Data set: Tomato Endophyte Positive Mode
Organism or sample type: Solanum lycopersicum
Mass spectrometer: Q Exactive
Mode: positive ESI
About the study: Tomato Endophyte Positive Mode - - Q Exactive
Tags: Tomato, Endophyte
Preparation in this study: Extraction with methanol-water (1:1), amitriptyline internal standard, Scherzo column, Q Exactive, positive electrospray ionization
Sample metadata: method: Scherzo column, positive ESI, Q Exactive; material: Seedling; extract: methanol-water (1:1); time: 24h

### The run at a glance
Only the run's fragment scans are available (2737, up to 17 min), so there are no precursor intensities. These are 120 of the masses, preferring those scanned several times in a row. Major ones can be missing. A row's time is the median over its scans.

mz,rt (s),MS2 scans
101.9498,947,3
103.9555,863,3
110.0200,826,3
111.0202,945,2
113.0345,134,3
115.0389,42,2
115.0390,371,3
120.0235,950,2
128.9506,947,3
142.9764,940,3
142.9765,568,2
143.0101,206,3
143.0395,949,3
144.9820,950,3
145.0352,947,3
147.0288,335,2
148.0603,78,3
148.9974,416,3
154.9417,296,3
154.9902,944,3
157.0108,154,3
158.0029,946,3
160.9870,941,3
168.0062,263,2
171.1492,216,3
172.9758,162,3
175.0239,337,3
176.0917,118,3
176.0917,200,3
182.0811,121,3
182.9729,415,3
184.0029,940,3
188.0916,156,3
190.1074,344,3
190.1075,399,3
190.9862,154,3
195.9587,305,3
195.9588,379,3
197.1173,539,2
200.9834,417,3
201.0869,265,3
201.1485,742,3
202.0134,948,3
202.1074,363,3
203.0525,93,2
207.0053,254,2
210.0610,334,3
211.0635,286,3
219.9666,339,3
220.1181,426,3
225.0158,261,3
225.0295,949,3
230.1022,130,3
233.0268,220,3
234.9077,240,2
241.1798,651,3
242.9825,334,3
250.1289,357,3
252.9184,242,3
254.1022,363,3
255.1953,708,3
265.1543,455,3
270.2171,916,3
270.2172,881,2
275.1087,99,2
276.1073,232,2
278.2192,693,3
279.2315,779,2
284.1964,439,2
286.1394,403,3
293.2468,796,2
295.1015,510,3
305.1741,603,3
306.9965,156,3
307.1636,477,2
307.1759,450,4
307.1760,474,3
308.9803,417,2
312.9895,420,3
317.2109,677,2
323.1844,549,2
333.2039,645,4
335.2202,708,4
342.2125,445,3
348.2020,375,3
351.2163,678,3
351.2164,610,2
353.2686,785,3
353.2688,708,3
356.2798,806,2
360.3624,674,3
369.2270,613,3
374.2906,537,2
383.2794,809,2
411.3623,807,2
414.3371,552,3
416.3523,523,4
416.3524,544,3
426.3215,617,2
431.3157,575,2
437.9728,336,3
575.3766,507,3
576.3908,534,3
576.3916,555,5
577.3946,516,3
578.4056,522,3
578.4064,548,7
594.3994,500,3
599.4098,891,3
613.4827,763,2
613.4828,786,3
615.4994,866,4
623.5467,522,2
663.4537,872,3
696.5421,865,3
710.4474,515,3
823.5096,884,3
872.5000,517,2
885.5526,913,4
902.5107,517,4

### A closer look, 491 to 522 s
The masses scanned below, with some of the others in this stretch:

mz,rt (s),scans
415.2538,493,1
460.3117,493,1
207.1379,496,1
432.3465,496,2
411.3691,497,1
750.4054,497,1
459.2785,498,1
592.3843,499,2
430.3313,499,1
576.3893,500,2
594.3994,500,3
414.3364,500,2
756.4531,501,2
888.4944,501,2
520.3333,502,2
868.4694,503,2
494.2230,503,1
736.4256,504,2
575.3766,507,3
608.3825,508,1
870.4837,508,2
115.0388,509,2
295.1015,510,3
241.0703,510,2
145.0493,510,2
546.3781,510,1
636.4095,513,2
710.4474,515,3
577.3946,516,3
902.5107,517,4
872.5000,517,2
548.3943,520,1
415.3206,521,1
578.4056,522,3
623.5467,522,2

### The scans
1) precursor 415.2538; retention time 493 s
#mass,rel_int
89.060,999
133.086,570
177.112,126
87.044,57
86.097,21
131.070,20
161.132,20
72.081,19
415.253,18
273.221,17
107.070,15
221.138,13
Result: Formula C18H38O10, ion [M+H]+. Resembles Nonaethylene glycol (OCCOCCOCCOCCOCCOCCOCCOCCOCCO) but not peak for peak; possibly an isomer.
Assigned peaks:
- m/z 415.253 precursor
- m/z 221.138 C10H21O5+
- m/z 177.112 C8H17O4+
- m/z 133.086 C6H13O3+
- m/z 131.070 C6H11O3+
- m/z 107.070 C4H11O3+
- m/z 89.060 C4H9O2+
- m/z 87.044 C4H7O2+

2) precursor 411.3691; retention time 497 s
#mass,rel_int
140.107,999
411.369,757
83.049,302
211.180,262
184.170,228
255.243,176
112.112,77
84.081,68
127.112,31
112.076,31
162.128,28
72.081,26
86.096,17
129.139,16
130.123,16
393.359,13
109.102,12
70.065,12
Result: C23H47N4O2+; most likely C23H46N4O2 as [M+H]+. No structure assigned.
Assigned peaks:
- m/z 411.369 precursor
- m/z 255.243 C15H31N2O+
- m/z 211.180 C12H23N2O+
- m/z 184.170 C11H22NO+
- m/z 140.107 C8H14NO+
- m/z 112.112 C7H14N+
- m/z 84.081 C5H10N+
- m/z 83.049 C5H7O+

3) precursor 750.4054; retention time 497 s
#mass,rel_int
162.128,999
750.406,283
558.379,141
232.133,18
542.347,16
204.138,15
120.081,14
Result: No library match. Ranked ion formulas (unconfirmed): C39H60NO13+ 0.59. If C39H60NO13+: fragments: 558.379 C33H52NO6+, 162.128 C11H16N+.

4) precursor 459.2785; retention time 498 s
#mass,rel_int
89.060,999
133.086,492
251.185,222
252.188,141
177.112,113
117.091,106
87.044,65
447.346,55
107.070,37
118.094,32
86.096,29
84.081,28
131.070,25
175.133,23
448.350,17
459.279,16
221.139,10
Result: Likely decaethylene glycol, OCCOCCOCCOCCOCCOCCOCCOCCOCCOCCO (C20H42O11, [M+H]+).
Assigned peaks:
- m/z 459.279 precursor
- m/z 252.188 C19H24+•
- m/z 251.185 C12H27O5+
- m/z 177.112 C8H17O4+
- m/z 133.086 C6H13O3+
- m/z 117.091 C6H13O2+
- m/z 89.060 C4H9O2+
- m/z 87.044 C4H7O2+
Candidates for C20H42O11 [M+H]+, with the chance of each:
- decaethylene glycol, OCCOCCOCCOCCOCCOCCOCCOCCOCCOCCO: 0.89
- not listed: 0.11

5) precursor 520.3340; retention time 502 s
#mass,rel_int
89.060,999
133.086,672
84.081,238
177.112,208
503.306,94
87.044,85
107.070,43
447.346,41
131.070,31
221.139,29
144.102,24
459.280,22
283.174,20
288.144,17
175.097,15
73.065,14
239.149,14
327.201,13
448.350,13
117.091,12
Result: Ion formula C22H50NO12+; adduct and structure open.
Assigned peaks:
- m/z 503.306 C22H47O12+
- m/z 177.112 C8H17O4+
- m/z 133.086 C6H13O3+
- m/z 107.070 C4H11O3+
- m/z 89.060 C4H9O2+
- m/z 87.044 C4H7O2+

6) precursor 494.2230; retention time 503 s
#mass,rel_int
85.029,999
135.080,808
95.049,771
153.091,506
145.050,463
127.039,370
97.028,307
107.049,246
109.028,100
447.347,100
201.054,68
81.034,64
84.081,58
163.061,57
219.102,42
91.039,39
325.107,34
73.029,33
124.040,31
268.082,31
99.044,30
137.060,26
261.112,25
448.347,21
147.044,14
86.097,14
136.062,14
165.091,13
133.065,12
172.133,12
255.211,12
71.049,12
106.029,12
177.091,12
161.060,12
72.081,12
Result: Ion formula C21H36NO12+; adduct and structure open.
Assigned peaks:
- m/z 219.102 C13H15O3+
- m/z 201.054 C12H9O3+
- m/z 163.061 C6H11O5+
- m/z 153.091 C9H13O2+
- m/z 145.050 C6H9O4+
- m/z 135.080 C9H11O+
- m/z 127.039 C6H7O3+
- m/z 109.028 C6H5O2+
- m/z 107.049 C7H7O+
- m/z 97.028 C5H5O2+
- m/z 95.049 C6H7O+
- m/z 85.029 C4H5O2+
- m/z 81.034 C5H5O+

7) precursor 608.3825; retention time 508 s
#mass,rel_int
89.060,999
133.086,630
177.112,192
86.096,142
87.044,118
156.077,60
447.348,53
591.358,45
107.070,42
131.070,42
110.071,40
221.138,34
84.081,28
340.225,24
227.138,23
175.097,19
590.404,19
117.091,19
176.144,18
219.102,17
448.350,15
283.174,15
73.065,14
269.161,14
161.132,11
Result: Ion formula C26H58NO14+; adduct and structure open.
Assigned peaks:
- m/z 591.358 C26H55O14+
- m/z 177.112 C8H17O4+
- m/z 133.086 C6H13O3+
- m/z 131.070 C6H11O3+
- m/z 107.070 C4H11O3+
- m/z 89.060 C4H9O2+
- m/z 87.044 C4H7O2+

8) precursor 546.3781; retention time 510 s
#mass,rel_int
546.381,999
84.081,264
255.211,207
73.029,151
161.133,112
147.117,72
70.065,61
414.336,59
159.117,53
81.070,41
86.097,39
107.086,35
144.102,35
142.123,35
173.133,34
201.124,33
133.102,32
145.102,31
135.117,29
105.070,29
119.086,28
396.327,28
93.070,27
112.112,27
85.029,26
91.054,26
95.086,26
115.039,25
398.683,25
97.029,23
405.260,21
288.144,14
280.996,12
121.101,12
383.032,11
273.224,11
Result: C32H52NO6+; most likely C32H51NO6 as [M+H]+. No structure assigned.
Assigned peaks:
- m/z 546.381 precursor
- m/z 414.336 C27H44NO2+
- m/z 396.327 C27H42NO+
- m/z 288.144 C13H22NO6+
- m/z 255.211 C19H27+
- m/z 173.133 C13H17+
- m/z 161.133 C12H17+
- m/z 159.117 C12H15+
- m/z 147.117 C11H15+
- m/z 145.102 C11H13+
- m/z 144.102 C7H14NO2+
- m/z 142.123 C8H16NO+
- m/z 135.117 C10H15+
- m/z 133.102 C10H13+
- m/z 121.101 C9H13+
- m/z 119.086 C9H11+
- m/z 115.039 C5H7O3+
- m/z 112.112 C7H14N+
- m/z 107.086 C8H11+
- m/z 105.070 C8H9+
- m/z 97.029 C5H5O2+
- m/z 95.086 C7H11+
- m/z 93.070 C7H9+
- m/z 91.054 C7H7+
- m/z 86.097 C5H12N+
- m/z 85.029 C4H5O2+
- m/z 84.081 C5H10N+
- m/z 81.070 C6H9+
- m/z 73.029 C3H5O2+
- m/z 70.065 C4H8N+

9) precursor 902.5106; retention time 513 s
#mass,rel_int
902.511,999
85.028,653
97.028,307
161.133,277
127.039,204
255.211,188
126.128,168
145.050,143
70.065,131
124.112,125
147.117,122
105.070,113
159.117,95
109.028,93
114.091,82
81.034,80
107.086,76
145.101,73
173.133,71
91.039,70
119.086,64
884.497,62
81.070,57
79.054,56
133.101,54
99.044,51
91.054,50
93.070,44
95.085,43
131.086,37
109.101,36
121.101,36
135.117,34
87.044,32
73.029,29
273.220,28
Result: C45H76NO17+; most likely C45H75NO17 as [M+H]+. No structure assigned. Likely class: Steroids and steroid derivatives.
Assigned peaks:
- m/z 902.511 precursor
- m/z 884.497 C45H74NO16+
- m/z 255.211 C19H27+
- m/z 173.133 C13H17+
- m/z 161.133 C12H17+
- m/z 159.117 C12H15+
- m/z 147.117 C11H15+
- m/z 145.101 C11H13+
- m/z 145.050 C6H9O4+
- m/z 135.117 C10H15+
- m/z 133.101 C10H13+
- m/z 131.086 C10H11+
- m/z 127.039 C6H7O3+
- m/z 126.128 C8H16N+
- m/z 124.112 C8H14N+
- m/z 121.101 C9H13+
- m/z 119.086 C9H11+
- m/z 114.091 C6H12NO+
- m/z 109.101 C8H13+
- m/z 109.028 C6H5O2+
- m/z 107.086 C8H11+
- m/z 105.070 C8H9+
- m/z 99.044 C5H7O2+
- m/z 97.028 C5H5O2+
- m/z 95.085 C7H11+
- m/z 93.070 C7H9+
- m/z 91.054 C7H7+
- m/z 91.039 C3H7O3+
- m/z 87.044 C4H7O2+
- m/z 85.028 C4H5O2+
- m/z 81.070 C6H9+
- m/z 81.034 C5H5O+
- m/z 79.054 C6H7+
- m/z 73.029 C3H5O2+
- m/z 70.065 C4H8N+
Candidates for C45H75NO17 [M+H]+, with the chance of each:
- CC1CCC2(NC1)OC1CC3C4CCC5CC(OC6OC(CO)C(OC7OC(CO)C(O)C(O)C7OC7OC(CO)C(O)C(O)C7O)C(O)C6O)CCC5(C)C4CCC3(C)C1C2C: 0.27
- CC1CCC2(NC1)OC1CC3C4CCC5CC(OC6OC(CO)C(O)C(OC7OC(CO)C(O)C(O)C7O)C6OC6OC(CO)C(O)C(O)C6O)CCC5(C)C4CCC3(C)C1C2C (in silico): 0.05
- not listed: 0.68

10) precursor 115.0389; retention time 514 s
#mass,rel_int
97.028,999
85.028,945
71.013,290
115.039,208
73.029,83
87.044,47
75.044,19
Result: Ion formula C5H7O3+; adduct and structure open.
Assigned peaks:
- m/z 115.039 precursor
- m/z 97.028 C5H5O2+
- m/z 87.044 C4H7O2+
- m/z 85.028 C4H5O2+
- m/z 73.029 C3H5O2+
- m/z 71.013 C3H3O2+

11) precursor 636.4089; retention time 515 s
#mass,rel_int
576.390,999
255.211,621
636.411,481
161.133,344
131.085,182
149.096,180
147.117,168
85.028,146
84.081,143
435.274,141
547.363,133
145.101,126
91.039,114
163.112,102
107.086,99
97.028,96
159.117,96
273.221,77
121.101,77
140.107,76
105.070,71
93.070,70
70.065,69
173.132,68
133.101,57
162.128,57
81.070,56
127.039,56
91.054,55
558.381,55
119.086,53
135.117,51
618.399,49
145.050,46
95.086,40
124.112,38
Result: C35H58NO9+; most likely C35H57NO9 as [M+H]+. No structure assigned.
Assigned peaks:
- m/z 636.411 precursor
- m/z 618.399 C35H56NO8+
- m/z 576.390 C33H54NO7+
- m/z 558.381 C33H52NO6+
- m/z 547.363 C32H51O7+
- m/z 435.274 C25H39O6+
- m/z 273.221 C19H29O+
- m/z 255.211 C19H27+
- m/z 173.132 C13H17+
- m/z 163.112 C11H15O+
- m/z 162.128 C11H16N+
- m/z 161.133 C12H17+
- m/z 159.117 C12H15+
- m/z 149.096 C10H13O+
- m/z 147.117 C11H15+
- m/z 145.101 C11H13+
- m/z 145.050 C6H9O4+
- m/z 140.107 C8H14NO+
- m/z 135.117 C10H15+
- m/z 133.101 C10H13+
- m/z 131.085 C10H11+
- m/z 127.039 C6H7O3+
- m/z 121.101 C9H13+
- m/z 119.086 C9H11+
- m/z 107.086 C8H11+
- m/z 105.070 C8H9+
- m/z 97.028 C5H5O2+
- m/z 95.086 C7H11+
- m/z 93.070 C7H9+
- m/z 91.054 C7H7+
- m/z 91.039 C3H7O3+
- m/z 85.028 C4H5O2+
- m/z 84.081 C5H10N+
- m/z 81.070 C6H9+
- m/z 70.065 C4H8N+
Candidates for C35H57NO9 [M+H]+, with the chance of each:
- CC(=O)OC1CC(C)CNC12OC1CC3C4CCC5CC(OC6OC(CO)C(O)C(O)C6O)CCC5(C)C4CCC3(C)C1C2C (in silico): 0.18
- not listed: 0.82

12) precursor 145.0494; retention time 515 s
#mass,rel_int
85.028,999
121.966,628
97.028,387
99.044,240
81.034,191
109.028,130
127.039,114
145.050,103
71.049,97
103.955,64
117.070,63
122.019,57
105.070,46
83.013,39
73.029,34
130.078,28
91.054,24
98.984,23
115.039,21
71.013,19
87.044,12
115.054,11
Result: Ion formula C6H9O4+; adduct and structure open. Possibly formed in the source.
Assigned peaks:
- m/z 145.050 precursor
- m/z 127.039 C6H7O3+
- m/z 109.028 C6H5O2+
- m/z 99.044 C5H7O2+
- m/z 97.028 C5H5O2+
- m/z 85.028 C4H5O2+
- m/z 81.034 C5H5O+
- m/z 71.049 C4H7O+

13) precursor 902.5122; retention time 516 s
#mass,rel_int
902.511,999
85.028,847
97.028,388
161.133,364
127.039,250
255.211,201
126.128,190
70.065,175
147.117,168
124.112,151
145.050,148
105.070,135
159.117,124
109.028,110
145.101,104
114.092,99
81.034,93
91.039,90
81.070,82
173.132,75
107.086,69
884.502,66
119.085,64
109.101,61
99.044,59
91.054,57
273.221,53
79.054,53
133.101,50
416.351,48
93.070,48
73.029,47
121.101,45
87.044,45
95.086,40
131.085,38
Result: C45H76NO17+; most likely C45H75NO17 as [M+H]+. No structure assigned.
Assigned peaks:
- m/z 902.511 precursor
- m/z 884.502 C45H74NO16+
- m/z 416.351 C27H46NO2+
- m/z 273.221 C19H29O+
- m/z 255.211 C19H27+
- m/z 173.132 C13H17+
- m/z 161.133 C12H17+
- m/z 159.117 C12H15+
- m/z 147.117 C11H15+
- m/z 145.101 C11H13+
- m/z 145.050 C6H9O4+
- m/z 133.101 C10H13+
- m/z 131.085 C10H11+
- m/z 127.039 C6H7O3+
- m/z 126.128 C8H16N+
- m/z 124.112 C8H14N+
- m/z 121.101 C9H13+
- m/z 119.085 C9H11+
- m/z 114.092 C6H12NO+
- m/z 109.101 C8H13+
- m/z 109.028 C6H5O2+
- m/z 107.086 C8H11+
- m/z 105.070 C8H9+
- m/z 99.044 C5H7O2+
- m/z 97.028 C5H5O2+
- m/z 95.086 C7H11+
- m/z 93.070 C7H9+
- m/z 91.054 C7H7+
- m/z 91.039 C3H7O3+
- m/z 87.044 C4H7O2+
- m/z 85.028 C4H5O2+
- m/z 81.070 C6H9+
- m/z 81.034 C5H5O+
- m/z 79.054 C6H7+
- m/z 73.029 C3H5O2+
- m/z 70.065 C4H8N+
Candidates for C45H75NO17 [M+H]+, with the chance of each:
- CC1CCC2(NC1)OC1CC3C4CCC5CC(OC6OC(CO)C(OC7OC(CO)C(O)C(O)C7OC7OC(CO)C(O)C(O)C7O)C(O)C6O)CCC5(C)C4CCC3(C)C1C2C: 0.27
- CC1CCC2(NC1)OC1CC3C4CCC5CC(OC6OC(CO)C(O)C(OC7OC(CO)C(O)C(O)C7O)C6OC6OC(CO)C(O)C(O)C6O)CCC5(C)C4CCC3(C)C1C2C (in silico): 0.05
- not listed: 0.68

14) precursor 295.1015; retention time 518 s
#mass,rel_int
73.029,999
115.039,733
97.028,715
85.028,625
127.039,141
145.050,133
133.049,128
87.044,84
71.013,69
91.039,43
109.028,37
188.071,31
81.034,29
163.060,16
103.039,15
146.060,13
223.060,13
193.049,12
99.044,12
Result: Ion formula C11H19O9+; adduct and structure open.
Assigned peaks:
- m/z 145.050 C6H9O4+
- m/z 133.049 C5H9O4+
- m/z 127.039 C6H7O3+
- m/z 115.039 C5H7O3+
- m/z 97.028 C5H5O2+
- m/z 91.039 C3H7O3+
- m/z 87.044 C4H7O2+
- m/z 85.028 C4H5O2+
- m/z 73.029 C3H5O2+
- m/z 71.013 C3H3O2+

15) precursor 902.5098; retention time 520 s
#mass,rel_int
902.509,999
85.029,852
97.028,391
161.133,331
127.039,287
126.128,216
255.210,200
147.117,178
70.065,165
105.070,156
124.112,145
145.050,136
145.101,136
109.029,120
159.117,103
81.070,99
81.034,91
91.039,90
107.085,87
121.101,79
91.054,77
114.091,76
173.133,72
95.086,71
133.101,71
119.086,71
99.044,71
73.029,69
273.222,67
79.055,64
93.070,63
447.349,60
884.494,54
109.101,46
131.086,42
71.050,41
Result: C45H76NO17+; most likely C45H75NO17 as [M+H]+. No structure assigned.
Assigned peaks:
- m/z 902.509 precursor
- m/z 273.222 C19H29O+
- m/z 255.210 C19H27+
- m/z 173.133 C13H17+
- m/z 161.133 C12H17+
- m/z 159.117 C12H15+
- m/z 147.117 C11H15+
- m/z 145.101 C11H13+
- m/z 145.050 C6H9O4+
- m/z 133.101 C10H13+
- m/z 131.086 C10H11+
- m/z 127.039 C6H7O3+
- m/z 126.128 C8H16N+
- m/z 124.112 C8H14N+
- m/z 121.101 C9H13+
- m/z 119.086 C9H11+
- m/z 114.091 C6H12NO+
- m/z 109.101 C8H13+
- m/z 109.029 C6H5O2+
- m/z 107.085 C8H11+
- m/z 105.070 C8H9+
- m/z 99.044 C5H7O2+
- m/z 97.028 C5H5O2+
- m/z 95.086 C7H11+
- m/z 93.070 C7H9+
- m/z 91.054 C7H7+
- m/z 91.039 C3H7O3+
- m/z 85.029 C4H5O2+
- m/z 81.070 C6H9+
- m/z 81.034 C5H5O+
- m/z 79.055 C6H7+
- m/z 73.029 C3H5O2+
- m/z 71.050 C4H7O+
- m/z 70.065 C4H8N+
Candidates for C45H75NO17 [M+H]+, with the chance of each:
- CC1CCC2(NC1)OC1CC3C4CCC5CC(OC6OC(CO)C(OC7OC(CO)C(O)C(O)C7OC7OC(CO)C(O)C(O)C7O)C(O)C6O)CCC5(C)C4CCC3(C)C1C2C: 0.27
- CC1CCC2(NC1)OC1CC3C4CCC5CC(OC6OC(CO)C(O)C(OC7OC(CO)C(O)C(O)C7O)C6OC6OC(CO)C(O)C(O)C6O)CCC5(C)C4CCC3(C)C1C2C (in silico): 0.05
- not listed: 0.68

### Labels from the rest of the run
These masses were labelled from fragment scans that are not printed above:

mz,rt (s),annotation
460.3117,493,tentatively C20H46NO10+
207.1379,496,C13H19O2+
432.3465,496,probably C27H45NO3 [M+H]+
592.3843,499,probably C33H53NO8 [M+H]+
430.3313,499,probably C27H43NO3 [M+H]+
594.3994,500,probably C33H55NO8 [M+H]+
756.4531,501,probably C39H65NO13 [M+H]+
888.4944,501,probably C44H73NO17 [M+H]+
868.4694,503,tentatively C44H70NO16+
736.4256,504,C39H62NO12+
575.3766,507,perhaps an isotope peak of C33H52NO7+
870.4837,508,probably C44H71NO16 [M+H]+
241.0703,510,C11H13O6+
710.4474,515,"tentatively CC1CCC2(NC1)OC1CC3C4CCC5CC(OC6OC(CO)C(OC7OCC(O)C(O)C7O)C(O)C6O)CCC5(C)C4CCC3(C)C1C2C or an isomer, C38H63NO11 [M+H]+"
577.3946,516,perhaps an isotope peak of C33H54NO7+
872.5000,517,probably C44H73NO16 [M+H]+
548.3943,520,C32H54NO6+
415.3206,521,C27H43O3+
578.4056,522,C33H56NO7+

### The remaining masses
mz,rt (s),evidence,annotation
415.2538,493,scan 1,"tentatively Nonaethylene glycol or an isomer, C18H38O10 [M+H]+, usually a lab contaminant"
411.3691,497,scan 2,probably C23H46N4O2 [M+H]+
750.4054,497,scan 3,not assigned
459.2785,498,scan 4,"likely decaethylene glycol, C20H42O11 [M+H]+, usually a lab contaminant"
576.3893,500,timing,probably [M+H-H2O]+ of the molecule that gives 594.3994 (C33H55NO8)
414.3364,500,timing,probably [M+H-H2O]+ of the molecule that gives 432.3465 (C27H45NO3)
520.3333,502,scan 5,C22H50NO12+
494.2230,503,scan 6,C21H36NO12+
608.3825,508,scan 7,C26H58NO14+
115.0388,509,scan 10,C5H7O3+
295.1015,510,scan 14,C11H19O9+
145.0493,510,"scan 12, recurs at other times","C6H9O4+ (perhaps background, or a peak's tail)"
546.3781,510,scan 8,probably C32H51NO6 [M+H]+
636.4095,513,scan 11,probably C35H57NO9 [M+H]+
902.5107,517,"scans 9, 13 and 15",probably C45H75NO17 [M+H]+
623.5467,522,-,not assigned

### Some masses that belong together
- At 496 s, 2 masses probably come from one molecule, C27H45NO3: 432.3465 [M+H]+ and 414.3364 [M+H-H2O]+.
- At 500 s, 2 masses probably come from one molecule, C33H55NO8: 594.3994 [M+H]+ and 576.3893 [M+H-H2O]+.